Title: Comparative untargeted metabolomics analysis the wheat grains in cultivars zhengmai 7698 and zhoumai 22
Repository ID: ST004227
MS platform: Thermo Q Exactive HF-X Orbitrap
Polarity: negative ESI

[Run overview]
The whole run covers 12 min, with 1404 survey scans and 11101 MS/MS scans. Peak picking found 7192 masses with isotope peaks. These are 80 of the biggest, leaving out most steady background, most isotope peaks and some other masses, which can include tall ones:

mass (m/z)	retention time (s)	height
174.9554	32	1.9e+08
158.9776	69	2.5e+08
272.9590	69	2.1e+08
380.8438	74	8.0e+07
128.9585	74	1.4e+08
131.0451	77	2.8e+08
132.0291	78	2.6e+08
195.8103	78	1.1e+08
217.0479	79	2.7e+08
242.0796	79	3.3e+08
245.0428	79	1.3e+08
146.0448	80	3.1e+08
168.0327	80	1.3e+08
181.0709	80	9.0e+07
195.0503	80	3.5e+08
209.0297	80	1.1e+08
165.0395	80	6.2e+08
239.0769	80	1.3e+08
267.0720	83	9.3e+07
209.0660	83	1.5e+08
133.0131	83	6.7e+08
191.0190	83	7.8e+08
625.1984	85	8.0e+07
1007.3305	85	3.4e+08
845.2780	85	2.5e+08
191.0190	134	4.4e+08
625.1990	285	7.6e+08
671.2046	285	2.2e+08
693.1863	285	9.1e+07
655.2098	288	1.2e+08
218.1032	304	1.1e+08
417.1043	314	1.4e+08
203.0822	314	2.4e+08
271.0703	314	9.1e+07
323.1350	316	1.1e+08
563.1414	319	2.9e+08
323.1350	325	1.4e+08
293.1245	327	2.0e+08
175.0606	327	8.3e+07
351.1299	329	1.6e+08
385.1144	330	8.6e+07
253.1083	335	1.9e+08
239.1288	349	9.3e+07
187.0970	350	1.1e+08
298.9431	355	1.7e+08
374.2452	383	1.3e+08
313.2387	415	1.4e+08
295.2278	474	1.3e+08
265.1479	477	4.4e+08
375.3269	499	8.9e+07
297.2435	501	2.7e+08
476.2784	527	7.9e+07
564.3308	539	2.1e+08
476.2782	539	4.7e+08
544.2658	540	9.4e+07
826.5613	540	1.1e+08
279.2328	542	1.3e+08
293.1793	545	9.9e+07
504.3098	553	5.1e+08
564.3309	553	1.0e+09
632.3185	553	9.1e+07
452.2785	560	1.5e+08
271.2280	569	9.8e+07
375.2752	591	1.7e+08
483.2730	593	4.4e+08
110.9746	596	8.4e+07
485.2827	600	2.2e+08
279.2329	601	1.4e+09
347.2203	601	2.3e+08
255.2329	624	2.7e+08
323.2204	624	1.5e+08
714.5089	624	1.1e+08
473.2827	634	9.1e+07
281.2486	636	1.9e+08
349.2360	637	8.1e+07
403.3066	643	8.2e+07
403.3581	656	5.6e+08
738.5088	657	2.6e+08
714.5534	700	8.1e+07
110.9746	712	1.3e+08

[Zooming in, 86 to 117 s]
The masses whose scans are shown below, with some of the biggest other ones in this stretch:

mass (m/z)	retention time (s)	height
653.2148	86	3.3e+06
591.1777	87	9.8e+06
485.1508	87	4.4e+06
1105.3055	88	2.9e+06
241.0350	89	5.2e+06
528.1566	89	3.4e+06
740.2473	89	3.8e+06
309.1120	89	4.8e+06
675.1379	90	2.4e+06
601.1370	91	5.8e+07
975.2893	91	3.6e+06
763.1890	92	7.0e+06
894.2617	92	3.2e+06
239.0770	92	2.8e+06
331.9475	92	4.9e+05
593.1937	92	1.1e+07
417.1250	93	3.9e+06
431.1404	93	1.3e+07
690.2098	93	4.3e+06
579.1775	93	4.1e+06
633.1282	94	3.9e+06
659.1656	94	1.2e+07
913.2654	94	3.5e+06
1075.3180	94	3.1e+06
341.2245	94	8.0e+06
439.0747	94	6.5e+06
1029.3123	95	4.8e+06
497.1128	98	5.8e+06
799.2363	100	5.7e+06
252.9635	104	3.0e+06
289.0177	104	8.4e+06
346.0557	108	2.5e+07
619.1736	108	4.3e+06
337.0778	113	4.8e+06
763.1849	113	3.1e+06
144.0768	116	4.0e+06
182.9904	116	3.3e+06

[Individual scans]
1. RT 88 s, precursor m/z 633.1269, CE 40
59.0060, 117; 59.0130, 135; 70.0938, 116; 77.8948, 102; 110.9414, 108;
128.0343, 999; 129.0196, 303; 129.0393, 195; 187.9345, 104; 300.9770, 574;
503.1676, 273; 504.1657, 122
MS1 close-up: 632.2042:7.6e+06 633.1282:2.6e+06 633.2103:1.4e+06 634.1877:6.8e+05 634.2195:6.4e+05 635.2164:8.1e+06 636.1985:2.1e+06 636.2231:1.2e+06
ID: Not annotated.

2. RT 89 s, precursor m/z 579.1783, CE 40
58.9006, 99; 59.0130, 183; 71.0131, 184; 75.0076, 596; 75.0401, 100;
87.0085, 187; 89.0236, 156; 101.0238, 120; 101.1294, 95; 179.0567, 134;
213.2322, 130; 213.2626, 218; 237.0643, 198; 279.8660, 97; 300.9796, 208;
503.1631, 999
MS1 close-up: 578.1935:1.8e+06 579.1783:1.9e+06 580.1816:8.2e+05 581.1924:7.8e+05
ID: Ion formula probably C20H35O19-. This ion alone may not settle the call.

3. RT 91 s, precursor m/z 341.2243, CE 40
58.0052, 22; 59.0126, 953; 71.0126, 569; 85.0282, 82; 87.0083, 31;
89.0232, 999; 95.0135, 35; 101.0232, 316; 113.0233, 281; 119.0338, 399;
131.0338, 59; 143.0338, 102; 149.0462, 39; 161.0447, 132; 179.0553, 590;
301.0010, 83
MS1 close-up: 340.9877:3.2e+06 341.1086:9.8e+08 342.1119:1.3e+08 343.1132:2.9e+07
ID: Unknown. The spectrum may be mixed.

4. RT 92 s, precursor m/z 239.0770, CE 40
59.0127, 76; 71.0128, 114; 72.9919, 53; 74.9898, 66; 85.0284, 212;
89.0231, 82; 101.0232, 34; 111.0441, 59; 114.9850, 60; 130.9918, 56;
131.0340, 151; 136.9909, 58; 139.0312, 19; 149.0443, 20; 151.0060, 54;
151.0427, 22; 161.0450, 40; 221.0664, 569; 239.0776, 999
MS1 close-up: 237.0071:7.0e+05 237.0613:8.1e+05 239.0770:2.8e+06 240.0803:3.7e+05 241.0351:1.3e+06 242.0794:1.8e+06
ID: Precursor loses C6H12O6 to 59.0127.

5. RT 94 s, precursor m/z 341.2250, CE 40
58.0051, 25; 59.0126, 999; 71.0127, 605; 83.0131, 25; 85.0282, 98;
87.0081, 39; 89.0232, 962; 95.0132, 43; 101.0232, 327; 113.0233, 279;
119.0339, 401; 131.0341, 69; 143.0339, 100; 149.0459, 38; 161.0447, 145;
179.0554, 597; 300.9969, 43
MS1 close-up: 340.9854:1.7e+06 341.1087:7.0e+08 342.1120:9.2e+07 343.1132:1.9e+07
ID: No confident match or formula. The spectrum may be mixed.

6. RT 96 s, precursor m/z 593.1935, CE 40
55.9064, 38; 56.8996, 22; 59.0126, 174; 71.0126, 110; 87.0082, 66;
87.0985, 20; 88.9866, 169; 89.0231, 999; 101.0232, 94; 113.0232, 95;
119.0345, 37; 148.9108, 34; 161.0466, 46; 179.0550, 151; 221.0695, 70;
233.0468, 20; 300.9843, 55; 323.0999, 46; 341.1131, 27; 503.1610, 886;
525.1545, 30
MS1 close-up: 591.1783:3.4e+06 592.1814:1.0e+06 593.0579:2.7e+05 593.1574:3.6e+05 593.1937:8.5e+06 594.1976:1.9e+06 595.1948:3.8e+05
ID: Ion formula probably C21H37O19-.
Peaks:
  59.0126 = C2H3O2-
  71.0126 = C3H3O2-
  87.0082 = C3H3O3-
  88.9866 = C2HO4-
  89.0231 = C3H5O3-
  101.0232 = C4H5O3-
  113.0232 = C5H5O3-
  179.0550 = C6H11O6-

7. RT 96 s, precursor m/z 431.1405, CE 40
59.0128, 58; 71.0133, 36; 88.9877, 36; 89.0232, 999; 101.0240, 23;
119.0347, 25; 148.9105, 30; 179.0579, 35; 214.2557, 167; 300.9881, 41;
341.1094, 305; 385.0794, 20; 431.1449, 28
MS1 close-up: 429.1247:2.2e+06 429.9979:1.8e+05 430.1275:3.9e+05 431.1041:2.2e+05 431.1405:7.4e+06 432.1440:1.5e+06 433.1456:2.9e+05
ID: Ion formula probably C15H27O14-.
Peaks:
  59.0128 = C2H3O2-
  89.0232 = C3H5O3-

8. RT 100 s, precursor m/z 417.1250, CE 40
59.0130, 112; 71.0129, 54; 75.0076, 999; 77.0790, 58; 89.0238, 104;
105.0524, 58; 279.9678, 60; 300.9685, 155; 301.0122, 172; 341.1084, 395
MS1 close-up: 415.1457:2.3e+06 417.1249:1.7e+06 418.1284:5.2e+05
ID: Ion formula probably C14H25O14-. This scan alone may not settle the call.
Peaks:
  59.0130 = C2H3O2-
  71.0129 = C3H3O2-
  75.0076 = C2H3O3-
  89.0238 = C3H5O3-

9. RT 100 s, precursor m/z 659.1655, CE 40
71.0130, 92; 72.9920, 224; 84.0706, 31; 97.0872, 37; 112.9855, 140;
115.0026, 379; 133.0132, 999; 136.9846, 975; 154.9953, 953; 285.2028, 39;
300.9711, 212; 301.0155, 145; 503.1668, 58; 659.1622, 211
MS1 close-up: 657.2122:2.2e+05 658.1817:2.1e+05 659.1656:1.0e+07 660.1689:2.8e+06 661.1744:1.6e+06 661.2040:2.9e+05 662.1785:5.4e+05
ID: C22H36NaO21-; most likely C21H36O19 as [M-H+HCOONa]-. No structure assigned. This ion alone may not settle the call.
Peaks:
  71.0130 = C3H3O2-
  72.9920 = C2HO3-
  112.9855 = C2H2NaO4-
  115.0026 = C4H3O4-
  133.0132 = C4H5O5-
  136.9846 = C4H2NaO4-
  154.9953 = C4H4NaO5-
  301.0155 = C9H10NaO10-
  659.1622 = C22H36NaO21- precursor

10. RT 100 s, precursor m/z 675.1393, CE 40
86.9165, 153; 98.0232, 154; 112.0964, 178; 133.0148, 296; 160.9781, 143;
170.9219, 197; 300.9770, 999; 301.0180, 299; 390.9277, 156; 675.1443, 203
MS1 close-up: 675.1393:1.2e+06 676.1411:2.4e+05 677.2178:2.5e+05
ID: Formula candidates: C21H32N4O19P- 0.62. If right, neutral C21H33N4O19P, [M-H]-. Assuming C21H32N4O19P-: fragments: 390.9277 C6H4N2O16P-, 300.9770 C5H5N2O13-, 98.0232 C4H4NO2-.

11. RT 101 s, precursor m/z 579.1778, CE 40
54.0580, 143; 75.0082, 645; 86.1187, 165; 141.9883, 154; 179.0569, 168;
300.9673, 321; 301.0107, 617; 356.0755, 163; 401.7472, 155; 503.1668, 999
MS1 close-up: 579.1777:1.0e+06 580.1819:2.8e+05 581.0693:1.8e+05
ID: Ion formula probably C20H35O19-. This scan alone may not settle the call.

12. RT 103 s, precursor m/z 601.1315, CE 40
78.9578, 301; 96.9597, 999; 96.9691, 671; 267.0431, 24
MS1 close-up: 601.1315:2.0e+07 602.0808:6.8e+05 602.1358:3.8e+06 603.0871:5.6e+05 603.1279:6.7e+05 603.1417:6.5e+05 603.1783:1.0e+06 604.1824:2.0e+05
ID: Likely inorganic or metal-containing ion. This scan alone may not settle the call.

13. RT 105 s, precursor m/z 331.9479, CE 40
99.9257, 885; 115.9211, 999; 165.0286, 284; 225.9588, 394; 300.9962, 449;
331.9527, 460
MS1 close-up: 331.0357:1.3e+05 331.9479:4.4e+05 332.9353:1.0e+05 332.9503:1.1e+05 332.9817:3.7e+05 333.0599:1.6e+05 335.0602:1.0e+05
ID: Likely inorganic or metal-containing ion.

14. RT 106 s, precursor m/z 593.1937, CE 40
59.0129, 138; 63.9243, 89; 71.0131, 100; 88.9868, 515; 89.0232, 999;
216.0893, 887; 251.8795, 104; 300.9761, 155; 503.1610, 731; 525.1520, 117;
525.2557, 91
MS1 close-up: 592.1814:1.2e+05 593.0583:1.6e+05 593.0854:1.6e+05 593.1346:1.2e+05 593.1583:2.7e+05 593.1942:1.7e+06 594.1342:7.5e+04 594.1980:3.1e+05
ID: Ion formula probably C21H37O19-.

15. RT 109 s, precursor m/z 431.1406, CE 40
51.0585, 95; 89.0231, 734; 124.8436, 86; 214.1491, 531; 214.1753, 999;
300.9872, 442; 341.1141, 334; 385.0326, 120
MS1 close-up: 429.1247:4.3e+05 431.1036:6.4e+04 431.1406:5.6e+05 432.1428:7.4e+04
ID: Ion formula probably C15H27O14-. This scan alone may not settle the call. Much of the strong signal is not assigned to this ion.

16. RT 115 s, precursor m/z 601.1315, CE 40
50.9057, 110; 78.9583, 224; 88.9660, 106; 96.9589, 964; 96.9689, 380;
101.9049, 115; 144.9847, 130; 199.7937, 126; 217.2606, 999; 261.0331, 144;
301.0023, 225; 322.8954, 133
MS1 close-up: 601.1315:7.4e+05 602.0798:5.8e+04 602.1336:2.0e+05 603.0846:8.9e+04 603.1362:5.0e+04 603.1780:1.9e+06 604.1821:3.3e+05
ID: Likely inorganic or metal-containing ion.

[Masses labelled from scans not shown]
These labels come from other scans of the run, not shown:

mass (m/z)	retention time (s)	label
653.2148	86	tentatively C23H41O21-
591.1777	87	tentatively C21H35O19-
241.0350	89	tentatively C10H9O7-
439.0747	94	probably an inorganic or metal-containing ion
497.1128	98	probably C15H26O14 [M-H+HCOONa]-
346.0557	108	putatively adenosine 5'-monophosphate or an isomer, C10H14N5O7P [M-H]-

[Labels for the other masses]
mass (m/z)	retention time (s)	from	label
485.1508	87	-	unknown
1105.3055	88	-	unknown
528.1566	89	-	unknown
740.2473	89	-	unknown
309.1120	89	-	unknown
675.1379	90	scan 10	unknown
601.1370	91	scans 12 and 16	probably an inorganic or metal-containing ion
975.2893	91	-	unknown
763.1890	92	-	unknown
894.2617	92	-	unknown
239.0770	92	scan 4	unknown
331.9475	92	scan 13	probably an inorganic or metal-containing ion
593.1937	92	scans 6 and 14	tentatively C21H37O19-
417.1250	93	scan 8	tentatively C14H25O14-
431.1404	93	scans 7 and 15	tentatively C15H27O14-
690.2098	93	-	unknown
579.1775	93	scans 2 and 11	tentatively C20H35O19-
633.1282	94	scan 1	unknown
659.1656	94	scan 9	probably C21H36O19 [M-H+HCOONa]-
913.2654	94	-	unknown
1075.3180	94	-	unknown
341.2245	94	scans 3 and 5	unknown
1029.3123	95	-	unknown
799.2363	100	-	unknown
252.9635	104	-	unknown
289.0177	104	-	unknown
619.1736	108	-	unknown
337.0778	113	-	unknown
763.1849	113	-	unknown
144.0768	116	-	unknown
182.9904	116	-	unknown